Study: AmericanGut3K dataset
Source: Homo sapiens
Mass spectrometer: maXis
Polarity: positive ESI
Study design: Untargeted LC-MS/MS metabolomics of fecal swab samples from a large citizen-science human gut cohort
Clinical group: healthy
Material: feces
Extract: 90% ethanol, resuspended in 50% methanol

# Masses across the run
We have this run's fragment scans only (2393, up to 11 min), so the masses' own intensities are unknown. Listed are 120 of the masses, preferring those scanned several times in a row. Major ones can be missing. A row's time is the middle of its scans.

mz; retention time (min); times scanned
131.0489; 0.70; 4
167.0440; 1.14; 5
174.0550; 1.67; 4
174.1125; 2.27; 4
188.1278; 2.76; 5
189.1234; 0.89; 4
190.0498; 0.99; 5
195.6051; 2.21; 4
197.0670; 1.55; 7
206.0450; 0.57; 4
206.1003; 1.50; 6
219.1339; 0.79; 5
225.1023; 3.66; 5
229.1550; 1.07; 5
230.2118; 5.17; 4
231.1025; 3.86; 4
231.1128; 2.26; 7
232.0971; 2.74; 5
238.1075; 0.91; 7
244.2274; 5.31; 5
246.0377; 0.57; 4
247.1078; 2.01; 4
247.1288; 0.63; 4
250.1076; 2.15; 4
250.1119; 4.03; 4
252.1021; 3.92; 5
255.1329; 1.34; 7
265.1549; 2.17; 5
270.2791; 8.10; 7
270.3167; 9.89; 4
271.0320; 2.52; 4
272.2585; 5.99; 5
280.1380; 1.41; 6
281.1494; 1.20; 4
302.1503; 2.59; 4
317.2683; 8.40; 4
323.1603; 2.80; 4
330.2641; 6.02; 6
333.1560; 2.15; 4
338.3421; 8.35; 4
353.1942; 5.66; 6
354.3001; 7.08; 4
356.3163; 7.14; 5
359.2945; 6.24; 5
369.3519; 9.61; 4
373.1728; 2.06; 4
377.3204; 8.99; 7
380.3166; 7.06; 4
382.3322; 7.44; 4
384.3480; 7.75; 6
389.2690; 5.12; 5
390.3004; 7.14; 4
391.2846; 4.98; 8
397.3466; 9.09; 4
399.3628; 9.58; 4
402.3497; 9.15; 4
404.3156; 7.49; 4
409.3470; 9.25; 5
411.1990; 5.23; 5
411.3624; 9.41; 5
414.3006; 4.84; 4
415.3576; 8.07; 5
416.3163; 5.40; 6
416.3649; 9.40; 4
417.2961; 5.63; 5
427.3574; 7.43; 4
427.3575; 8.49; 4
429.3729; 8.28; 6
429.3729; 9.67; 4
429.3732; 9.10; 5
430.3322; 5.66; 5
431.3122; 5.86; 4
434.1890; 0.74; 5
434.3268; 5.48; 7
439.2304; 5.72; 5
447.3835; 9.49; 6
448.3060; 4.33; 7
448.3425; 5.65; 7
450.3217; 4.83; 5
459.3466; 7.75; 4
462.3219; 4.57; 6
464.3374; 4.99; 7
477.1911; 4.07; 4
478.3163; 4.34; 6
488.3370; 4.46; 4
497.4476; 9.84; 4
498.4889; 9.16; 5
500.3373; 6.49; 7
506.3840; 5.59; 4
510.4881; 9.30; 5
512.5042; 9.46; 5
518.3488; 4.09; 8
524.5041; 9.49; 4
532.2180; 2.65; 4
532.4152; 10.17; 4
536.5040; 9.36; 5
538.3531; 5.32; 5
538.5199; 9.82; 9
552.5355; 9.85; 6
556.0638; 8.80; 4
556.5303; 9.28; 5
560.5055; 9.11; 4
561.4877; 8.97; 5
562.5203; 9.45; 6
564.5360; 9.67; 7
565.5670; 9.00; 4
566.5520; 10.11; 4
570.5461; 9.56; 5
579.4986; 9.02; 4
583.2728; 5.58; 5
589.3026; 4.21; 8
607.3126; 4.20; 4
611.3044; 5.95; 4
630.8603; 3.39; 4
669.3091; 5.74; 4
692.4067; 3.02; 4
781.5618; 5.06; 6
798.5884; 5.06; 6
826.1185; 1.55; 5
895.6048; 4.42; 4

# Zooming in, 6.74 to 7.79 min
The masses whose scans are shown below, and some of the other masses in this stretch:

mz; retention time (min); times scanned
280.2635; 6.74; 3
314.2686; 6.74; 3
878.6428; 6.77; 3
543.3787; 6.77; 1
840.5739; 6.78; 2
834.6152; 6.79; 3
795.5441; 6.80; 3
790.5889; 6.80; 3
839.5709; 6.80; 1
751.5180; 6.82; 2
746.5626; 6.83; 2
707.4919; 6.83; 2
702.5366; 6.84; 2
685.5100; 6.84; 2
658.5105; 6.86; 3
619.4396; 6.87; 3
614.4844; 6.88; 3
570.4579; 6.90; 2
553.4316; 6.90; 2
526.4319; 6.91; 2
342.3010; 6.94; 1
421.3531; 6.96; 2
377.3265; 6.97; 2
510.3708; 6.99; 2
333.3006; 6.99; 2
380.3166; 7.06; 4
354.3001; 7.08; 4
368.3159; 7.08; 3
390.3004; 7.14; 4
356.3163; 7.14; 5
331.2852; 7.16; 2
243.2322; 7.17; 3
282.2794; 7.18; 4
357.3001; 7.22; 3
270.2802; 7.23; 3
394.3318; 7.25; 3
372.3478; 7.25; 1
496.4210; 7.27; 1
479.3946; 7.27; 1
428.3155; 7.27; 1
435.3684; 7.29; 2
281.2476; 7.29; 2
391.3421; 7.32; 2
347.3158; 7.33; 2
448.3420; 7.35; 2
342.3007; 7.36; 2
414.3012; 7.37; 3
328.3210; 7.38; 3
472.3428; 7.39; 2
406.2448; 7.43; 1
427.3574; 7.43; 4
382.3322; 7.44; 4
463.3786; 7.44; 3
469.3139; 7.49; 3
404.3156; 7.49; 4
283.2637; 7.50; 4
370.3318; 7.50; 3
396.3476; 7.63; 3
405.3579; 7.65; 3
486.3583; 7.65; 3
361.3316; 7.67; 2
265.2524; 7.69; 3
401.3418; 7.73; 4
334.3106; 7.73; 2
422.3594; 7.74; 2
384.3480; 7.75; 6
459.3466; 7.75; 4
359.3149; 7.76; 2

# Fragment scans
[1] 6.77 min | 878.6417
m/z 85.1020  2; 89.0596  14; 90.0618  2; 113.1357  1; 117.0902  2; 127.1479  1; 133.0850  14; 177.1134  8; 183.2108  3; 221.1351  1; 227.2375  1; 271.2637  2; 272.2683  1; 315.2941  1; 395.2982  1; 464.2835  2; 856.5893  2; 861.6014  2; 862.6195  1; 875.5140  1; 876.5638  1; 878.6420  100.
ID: Best ion formula, uncertain: C43H92NO16+.
Chance of each structure for C43H88O16 [M+NH4]+: CCCCCCCCCCCCCOCCOCCOCCOCCOCCOCCOCCOCCOCCOCCOCCOCCOCCOCCOCCO 36%; CC(C)CCCCCCCCCCOCCOCCOCCOCCOCCOCCOCCOCCOCCOCCOCCOCCOCCOCCOCCO 7%; other 57%

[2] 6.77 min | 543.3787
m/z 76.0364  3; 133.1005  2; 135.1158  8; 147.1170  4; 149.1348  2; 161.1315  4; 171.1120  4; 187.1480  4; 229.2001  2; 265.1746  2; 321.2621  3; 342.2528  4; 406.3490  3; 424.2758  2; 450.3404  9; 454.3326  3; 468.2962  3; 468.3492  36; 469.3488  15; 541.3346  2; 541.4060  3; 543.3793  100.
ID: Low-mass fragments fit 171.1120 C8H15N2O2+, 147.1170 C11H15+, 133.1005 C10H13+. No confident formula. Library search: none.

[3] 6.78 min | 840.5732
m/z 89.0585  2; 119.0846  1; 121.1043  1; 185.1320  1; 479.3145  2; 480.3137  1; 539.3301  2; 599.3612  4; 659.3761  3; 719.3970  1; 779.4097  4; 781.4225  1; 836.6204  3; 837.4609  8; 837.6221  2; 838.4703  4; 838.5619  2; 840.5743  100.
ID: Best ion formula, uncertain: C44H84NNaO10P+. Another ion of the same compound would help confirm this.

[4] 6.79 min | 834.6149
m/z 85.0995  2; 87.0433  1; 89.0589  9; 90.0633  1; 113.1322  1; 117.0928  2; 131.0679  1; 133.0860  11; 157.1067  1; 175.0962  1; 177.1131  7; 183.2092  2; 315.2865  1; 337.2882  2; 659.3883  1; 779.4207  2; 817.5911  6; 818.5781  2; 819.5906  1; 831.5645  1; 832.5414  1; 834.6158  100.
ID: Best ion formula, uncertain: C41H88NO15+. This scan alone may not settle the call.

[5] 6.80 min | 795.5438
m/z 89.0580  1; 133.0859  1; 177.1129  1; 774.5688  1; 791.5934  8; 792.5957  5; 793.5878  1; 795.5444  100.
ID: The ion is C39H80NaO14+. Another ion of the same compound would help confirm this.

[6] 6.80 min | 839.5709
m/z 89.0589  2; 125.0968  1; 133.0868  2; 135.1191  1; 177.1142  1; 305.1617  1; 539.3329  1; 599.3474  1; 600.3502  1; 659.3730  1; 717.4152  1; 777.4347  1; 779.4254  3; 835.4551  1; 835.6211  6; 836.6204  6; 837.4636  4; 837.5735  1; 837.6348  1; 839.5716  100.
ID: Best ion formula, uncertain: C41H84NaO15+. Another ion of the same compound would help confirm this.

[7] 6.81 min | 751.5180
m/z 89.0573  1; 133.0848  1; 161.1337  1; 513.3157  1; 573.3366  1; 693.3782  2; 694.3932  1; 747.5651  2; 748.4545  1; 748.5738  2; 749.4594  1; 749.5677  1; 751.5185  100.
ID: Best ion formula, uncertain: C37H76NaO13+. Another ion of the same compound would help confirm this.

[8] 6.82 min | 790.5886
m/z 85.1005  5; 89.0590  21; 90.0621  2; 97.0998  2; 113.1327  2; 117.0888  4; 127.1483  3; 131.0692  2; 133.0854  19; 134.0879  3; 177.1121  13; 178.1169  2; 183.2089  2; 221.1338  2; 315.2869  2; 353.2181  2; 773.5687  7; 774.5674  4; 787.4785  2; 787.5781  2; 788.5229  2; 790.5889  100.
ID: Best ion formula, uncertain: C39H84NO14+. This scan alone may not settle the call.
Chance of each structure for C39H80O14 [M+NH4]+: CCCCCCCCCCCCCOCCOCCOCCOCCOCCOCCOCCOCCOCCOCCOCCOCCOCCO 13%; other 87%

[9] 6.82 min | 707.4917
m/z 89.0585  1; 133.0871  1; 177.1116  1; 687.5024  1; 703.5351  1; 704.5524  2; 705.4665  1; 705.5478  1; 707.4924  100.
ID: Best ion formula, uncertain: C35H72NaO12+. Another ion of the same compound would help confirm this.

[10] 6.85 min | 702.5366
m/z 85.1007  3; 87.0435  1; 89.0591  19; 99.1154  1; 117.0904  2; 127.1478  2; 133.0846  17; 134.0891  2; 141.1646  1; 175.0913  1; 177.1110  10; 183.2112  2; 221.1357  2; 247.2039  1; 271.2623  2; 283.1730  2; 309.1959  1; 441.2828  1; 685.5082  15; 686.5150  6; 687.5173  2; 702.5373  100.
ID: Precursor loses NH3 to 685.5082. [M+NH4]+ of C35H72O12; a weak lead is CCCCCCCCCCCCCOCCOCCOCCOCCOCCOCCOCCOCCOCCOCCOCCO or something close to it. Likely class: Organooxygen compounds.
Chance of each structure for C35H72O12 [M+NH4]+: CCCCCCCCCCCCCOCCOCCOCCOCCOCCOCCOCCOCCOCCOCCOCCO 41%; CC(C)CCCCCCCCCCOCCOCCOCCOCCOCCOCCOCCOCCOCCOCCOCCO 7%; other 52%

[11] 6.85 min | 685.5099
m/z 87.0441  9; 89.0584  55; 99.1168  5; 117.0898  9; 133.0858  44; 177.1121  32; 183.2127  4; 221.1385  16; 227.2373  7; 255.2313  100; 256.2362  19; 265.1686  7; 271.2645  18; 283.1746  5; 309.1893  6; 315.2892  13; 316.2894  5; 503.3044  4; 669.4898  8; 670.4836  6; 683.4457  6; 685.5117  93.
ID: Comes out with scan 10, and together they fit one molecule, C35H72O12, as [M+NH4]+ there and [M+H]+ here. That would make the ion C35H73O12+.
Chance of each structure for C35H72O12 [M+H]+: CCCCCCCCCCCCCOCCOCCOCCOCCOCCOCCOCCOCCOCCOCCOCCO 32%; other 68%

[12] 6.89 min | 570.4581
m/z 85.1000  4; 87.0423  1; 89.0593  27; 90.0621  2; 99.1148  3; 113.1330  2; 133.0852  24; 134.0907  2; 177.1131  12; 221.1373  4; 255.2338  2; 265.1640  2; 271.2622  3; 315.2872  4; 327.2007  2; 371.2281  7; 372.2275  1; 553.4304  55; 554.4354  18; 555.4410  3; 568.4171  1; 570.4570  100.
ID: C29H64NO9+; most likely C29H60O9 as [M+NH4]+. No structure assigned. Likely class: Organooxygen compounds.
Chance of each structure for C29H60O9 [M+NH4]+: CCCCCCCCCCCCCOCCOCCOCCOCCOCCOCCOCCOCCO 33%; CC(C)CCCCCCCCCCOCCOCCOCCOCCOCCOCCOCCOCCO 7%; other 60%

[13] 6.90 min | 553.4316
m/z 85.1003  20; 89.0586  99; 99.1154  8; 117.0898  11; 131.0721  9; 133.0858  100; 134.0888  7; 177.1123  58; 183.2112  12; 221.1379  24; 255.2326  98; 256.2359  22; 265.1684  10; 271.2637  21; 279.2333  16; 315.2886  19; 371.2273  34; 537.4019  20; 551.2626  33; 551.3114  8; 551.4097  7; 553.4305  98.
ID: Elutes with scan 12, and the two masses fit one molecule, C29H60O9, as [M+NH4]+ there and [M+H]+ here. So this ion is probably C29H61O9+.
Chance of each structure for C29H60O9 [M+H]+: CCCCCCCCCCCCCOCCOCCOCCOCCOCCOCCOCCOCCO 23%; other 77%

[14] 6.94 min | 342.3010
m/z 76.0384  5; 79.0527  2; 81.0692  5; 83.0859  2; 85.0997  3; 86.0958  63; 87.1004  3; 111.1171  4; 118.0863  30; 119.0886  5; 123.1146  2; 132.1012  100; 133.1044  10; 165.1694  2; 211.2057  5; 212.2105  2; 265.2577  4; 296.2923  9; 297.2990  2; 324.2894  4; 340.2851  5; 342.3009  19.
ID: C20H40NO3+; most likely C20H39NO3 as [M+H]+. No structure assigned. Likely class: Carboxylic acids and derivatives.

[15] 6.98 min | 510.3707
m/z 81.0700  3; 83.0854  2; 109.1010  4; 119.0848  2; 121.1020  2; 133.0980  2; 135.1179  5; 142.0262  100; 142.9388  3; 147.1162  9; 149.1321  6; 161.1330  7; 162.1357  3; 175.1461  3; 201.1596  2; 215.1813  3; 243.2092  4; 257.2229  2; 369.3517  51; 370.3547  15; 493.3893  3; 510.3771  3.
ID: C29H52NO4P, [M+H]+: CC(C)CCCC(C)C1CCC2C3CC=C4CC(OP(=O)(O)OCCN)CCC4(C)C3CCC12C or an isomer (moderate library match).

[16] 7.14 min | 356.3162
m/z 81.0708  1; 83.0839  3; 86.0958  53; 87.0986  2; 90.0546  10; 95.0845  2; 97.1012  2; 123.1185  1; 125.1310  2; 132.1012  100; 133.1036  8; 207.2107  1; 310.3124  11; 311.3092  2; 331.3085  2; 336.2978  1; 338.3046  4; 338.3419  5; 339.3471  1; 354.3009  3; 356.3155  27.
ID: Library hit: CCCCCCCCCCCCCCC(=O)NC(CC(C)C)C(=O)O; C21H41NO3; [M+H]+. Chain isomers are possible.

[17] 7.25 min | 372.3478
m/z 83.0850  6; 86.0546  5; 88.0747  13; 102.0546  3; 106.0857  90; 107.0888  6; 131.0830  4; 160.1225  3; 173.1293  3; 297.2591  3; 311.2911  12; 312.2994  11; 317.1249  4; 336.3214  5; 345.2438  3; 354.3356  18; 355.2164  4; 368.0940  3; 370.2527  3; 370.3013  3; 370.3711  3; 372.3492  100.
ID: Precursor loses H2O to 354.3356. Low-mass fragments fit 106.0857 C4H12NO2+, 83.0850 C6H11+. Candidate ion formulas, none certain: C22H46NO3+, score 0.91. The first would be C22H45NO3 as [M+H]+. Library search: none.

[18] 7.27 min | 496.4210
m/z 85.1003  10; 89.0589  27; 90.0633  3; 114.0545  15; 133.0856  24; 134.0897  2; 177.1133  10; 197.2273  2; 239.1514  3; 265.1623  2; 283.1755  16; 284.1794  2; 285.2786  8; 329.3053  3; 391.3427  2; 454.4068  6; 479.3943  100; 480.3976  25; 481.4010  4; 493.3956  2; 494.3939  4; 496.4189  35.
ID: Precursor loses NH3 to 479.3943. [M+NH4]+ of C26H54O7; a weak lead is 3,6,9,12,15,18-Hexaoxadotriacontan-1-ol, CCCCCCCCCCCCCCOCCOCCOCCOCCOCCOCCO or something close to it. Likely class: Organooxygen compounds.

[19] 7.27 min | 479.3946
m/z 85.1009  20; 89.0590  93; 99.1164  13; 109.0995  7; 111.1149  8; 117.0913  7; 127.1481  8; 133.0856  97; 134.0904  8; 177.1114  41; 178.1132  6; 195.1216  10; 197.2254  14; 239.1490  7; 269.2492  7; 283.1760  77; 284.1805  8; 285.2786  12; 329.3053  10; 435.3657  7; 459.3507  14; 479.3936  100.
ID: Elutes with scan 18, and the two masses fit one molecule, C26H54O7, as [M+NH4]+ there and [M+H]+ here. That would make the ion C26H55O7+.
Chance of each structure for C26H54O7 [M+H]+: 3,6,9,12,15,18-Hexaoxadotriacontan-1-ol, CCCCCCCCCCCCCCOCCOCCOCCOCCOCCOCCO 47%; other 53%

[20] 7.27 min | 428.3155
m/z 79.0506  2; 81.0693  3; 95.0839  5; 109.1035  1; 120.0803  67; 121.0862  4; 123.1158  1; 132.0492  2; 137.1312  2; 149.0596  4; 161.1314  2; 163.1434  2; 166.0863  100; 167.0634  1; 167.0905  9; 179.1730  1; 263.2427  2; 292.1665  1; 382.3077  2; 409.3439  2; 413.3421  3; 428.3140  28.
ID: Lipid FA 18:2 amide of phenylalanine (C27H41NO3, [M+H]+), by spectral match. Class: N-acyl amide.

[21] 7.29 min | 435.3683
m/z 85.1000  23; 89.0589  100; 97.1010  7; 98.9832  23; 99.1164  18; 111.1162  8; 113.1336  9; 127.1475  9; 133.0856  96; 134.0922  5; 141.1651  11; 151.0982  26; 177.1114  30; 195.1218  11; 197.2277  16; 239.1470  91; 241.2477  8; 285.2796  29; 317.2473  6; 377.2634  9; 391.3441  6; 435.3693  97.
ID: C24H51O6+; most likely C24H50O6 as [M+H]+. No structure assigned. Likely class: Organooxygen compounds.
Chance of each structure for C24H50O6 [M+H]+: CCCCCCCCCCCCCCOCCOCCOCCOCCOCCO 47%; other 53%

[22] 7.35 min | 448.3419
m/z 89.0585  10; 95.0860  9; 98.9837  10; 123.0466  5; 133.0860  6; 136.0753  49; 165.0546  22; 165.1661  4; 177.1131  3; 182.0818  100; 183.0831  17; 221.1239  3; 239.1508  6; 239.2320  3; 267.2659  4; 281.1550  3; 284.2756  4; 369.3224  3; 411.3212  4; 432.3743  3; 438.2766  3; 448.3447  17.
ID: The ion is C27H46NO4+. Likely class: Carboxylic acids and derivatives.

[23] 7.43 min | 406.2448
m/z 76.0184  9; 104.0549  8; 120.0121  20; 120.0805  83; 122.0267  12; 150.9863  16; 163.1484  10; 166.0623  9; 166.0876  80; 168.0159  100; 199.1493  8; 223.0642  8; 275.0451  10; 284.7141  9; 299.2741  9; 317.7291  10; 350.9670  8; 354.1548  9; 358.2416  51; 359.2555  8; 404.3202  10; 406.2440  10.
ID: Precursor loses CH4S to 358.2416. Low-mass fragments fit 120.0805 C8H10N+. No confident formula. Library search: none.

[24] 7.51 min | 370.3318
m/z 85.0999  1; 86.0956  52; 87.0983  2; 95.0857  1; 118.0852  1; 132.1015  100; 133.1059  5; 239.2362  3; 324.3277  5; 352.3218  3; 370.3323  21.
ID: C22H44NO3+; most likely C22H43NO3 as [M+H]+. No structure assigned. Likely class: Carboxylic acids and derivatives.

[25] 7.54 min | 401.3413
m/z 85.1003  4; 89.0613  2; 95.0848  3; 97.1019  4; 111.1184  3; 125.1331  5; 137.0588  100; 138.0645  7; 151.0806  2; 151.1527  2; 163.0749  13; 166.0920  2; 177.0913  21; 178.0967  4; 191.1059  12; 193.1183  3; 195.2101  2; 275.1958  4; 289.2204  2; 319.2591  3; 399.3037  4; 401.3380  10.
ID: The ion is C27H45O2+. Likely class: Prenol lipids.

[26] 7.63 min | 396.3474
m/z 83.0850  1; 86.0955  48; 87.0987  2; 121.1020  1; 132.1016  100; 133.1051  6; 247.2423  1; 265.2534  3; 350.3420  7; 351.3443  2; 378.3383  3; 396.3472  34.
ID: Lipid FA 18:1 amide of leucine (C24H45NO3, [M+H]+), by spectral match. The chain is known only by its carbons and double bonds. Class: N-acyl amide.

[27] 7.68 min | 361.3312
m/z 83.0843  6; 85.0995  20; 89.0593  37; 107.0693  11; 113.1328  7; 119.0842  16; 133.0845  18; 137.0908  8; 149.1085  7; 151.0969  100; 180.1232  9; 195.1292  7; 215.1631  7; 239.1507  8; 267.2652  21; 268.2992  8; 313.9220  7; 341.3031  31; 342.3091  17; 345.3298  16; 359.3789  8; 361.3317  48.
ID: C21H45O4+; most likely C21H44O4 as [M+H]+. No structure assigned.
Chance of each structure for C21H44O4 [M+H]+: 2-[2-(2-pentadecoxyethoxy)ethoxy]ethanol, CCCCCCCCCCCCCCCOCCOCCOCCO 39%; 2-[2-[2-(2-methyltetradecan-3-yloxy)ethoxy]ethoxy]ethanol, CCCCCCCCCCCC(OCCOCCOCCO)C(C)C 4%; other 57%

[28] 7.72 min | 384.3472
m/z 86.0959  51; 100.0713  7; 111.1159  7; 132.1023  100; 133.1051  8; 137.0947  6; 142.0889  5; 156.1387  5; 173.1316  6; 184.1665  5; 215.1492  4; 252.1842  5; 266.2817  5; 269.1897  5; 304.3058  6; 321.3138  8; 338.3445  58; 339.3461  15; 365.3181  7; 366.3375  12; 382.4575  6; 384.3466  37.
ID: C23H46NO3+; most likely C23H45NO3 as [M+H]+. No structure assigned. Likely class: Carboxylic acids and derivatives.

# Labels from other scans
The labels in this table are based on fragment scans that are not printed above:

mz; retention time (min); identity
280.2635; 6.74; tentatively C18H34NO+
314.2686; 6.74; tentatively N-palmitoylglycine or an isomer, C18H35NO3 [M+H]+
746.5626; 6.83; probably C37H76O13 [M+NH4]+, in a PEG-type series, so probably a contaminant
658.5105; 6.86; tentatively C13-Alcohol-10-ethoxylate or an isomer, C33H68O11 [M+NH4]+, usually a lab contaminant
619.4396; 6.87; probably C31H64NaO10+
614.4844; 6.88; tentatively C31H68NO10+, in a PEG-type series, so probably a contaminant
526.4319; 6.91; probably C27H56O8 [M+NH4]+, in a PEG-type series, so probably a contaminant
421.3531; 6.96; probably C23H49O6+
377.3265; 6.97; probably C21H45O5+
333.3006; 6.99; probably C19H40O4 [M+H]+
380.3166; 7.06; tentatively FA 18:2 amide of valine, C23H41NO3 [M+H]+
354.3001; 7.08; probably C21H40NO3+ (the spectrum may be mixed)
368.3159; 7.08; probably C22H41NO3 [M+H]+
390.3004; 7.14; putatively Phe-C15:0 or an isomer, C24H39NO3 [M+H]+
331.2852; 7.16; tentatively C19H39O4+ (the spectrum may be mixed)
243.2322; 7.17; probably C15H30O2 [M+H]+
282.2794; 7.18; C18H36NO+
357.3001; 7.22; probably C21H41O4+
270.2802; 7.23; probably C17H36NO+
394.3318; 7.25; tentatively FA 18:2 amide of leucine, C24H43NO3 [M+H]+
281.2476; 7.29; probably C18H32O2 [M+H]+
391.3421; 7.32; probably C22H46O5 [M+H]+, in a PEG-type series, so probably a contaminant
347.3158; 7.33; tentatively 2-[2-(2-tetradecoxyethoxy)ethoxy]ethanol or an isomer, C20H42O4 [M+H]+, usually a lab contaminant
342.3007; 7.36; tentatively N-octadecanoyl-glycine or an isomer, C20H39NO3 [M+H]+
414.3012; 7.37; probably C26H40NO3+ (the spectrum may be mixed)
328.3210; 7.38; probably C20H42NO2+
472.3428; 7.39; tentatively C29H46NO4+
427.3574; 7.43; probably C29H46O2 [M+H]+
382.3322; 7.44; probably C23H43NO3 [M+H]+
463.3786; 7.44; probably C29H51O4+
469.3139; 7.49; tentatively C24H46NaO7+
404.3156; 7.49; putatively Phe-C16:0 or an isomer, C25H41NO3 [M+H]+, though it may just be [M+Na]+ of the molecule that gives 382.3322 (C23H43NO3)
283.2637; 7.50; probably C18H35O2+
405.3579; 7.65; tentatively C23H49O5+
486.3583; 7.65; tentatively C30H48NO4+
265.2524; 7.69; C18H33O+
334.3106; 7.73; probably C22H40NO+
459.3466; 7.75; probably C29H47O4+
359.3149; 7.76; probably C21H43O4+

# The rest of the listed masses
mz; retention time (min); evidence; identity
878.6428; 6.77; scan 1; tentatively C43H92NO16+, in a PEG-type series, so probably a contaminant
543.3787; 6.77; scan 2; no label
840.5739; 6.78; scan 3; tentatively C44H84NNaO10P+
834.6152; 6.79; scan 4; tentatively C41H88NO15+, in a PEG-type series, so probably a contaminant
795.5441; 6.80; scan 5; probably C39H80NaO14+
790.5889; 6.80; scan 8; tentatively C39H84NO14+, in a PEG-type series, so probably a contaminant
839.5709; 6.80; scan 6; tentatively C41H84NaO15+
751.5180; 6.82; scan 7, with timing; probably [M+Na]+ of the molecule that gives 746.5626 (C37H76O13), in a PEG-type series, so probably a contaminant
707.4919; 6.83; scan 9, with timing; probably [M+Na]+ of the molecule that gives 702.5366 (C35H72O12), usually a lab contaminant
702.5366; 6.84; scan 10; tentatively CCCCCCCCCCCCCOCCOCCOCCOCCOCCOCCOCCOCCOCCOCCOCCO or an isomer, C35H72O12 [M+NH4]+, usually a lab contaminant
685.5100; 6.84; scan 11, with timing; probably [M+H]+ of the molecule that gives 702.5366 (C35H72O12), usually a lab contaminant
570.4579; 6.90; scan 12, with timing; probably [M+NH4]+ of the molecule that gives 553.4316 (C29H60O9)
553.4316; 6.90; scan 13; probably C29H60O9 [M+H]+
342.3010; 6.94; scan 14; probably C20H39NO3 [M+H]+
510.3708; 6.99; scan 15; tentatively CC(C)CCCC(C)C1CCC2C3CC=C4CC(OP(=O)(O)OCCN)CCC4(C)C3CCC12C or an isomer, C29H52NO4P [M+H]+
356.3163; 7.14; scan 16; putatively CCCCCCCCCCCCCCC(=O)NC(CC(C)C)C(=O)O or an isomer, C21H41NO3 [M+H]+
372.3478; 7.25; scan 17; no label
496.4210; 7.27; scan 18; tentatively 3,6,9,12,15,18-Hexaoxadotriacontan-1-ol or an isomer, C26H54O7 [M+NH4]+, usually a lab contaminant
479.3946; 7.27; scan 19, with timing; probably [M+H]+ of the molecule that gives 496.4210 (tentatively 3,6,9,12,15,18-Hexaoxadotriacontan-1-ol or an isomer), usually a lab contaminant
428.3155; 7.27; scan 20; putatively FA 18:2 amide of phenylalanine, C27H41NO3 [M+H]+
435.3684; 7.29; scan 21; probably C24H50O6 [M+H]+, in a PEG-type series, so probably a contaminant
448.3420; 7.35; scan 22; C27H46NO4+
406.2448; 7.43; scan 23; no label
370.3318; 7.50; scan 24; probably C22H43NO3 [M+H]+
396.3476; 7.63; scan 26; putatively FA 18:1 amide of leucine, C24H45NO3 [M+H]+
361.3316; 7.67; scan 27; probably C21H44O4 [M+H]+
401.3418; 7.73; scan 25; C27H45O2+
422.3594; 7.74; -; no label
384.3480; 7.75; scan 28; probably C23H45NO3 [M+H]+

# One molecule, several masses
- At 6.83 min, 2 masses probably come from one molecule, C37H76O13, in a PEG-type series, so probably a contaminant: 746.5626 [M+NH4]+ and 751.5180 [M+Na]+.
- At 6.84 min, 3 masses probably come from one molecule, tentatively CCCCCCCCCCCCCOCCOCCOCCOCCOCCOCCOCCOCCOCCOCCOCCO or an isomer (C35H72O12), usually a lab contaminant: 702.5366 [M+NH4]+, 685.5100 [M+H]+ and 707.4919 [M+Na]+.
- At 6.90 min, 2 masses probably come from one molecule, C29H60O9: 553.4316 [M+H]+ and 570.4579 [M+NH4]+.
- At 7.27 min, 2 masses probably come from one molecule, tentatively 3,6,9,12,15,18-Hexaoxadotriacontan-1-ol or an isomer (C26H54O7), usually a lab contaminant: 496.4210 [M+NH4]+ and 479.3946 [M+H]+.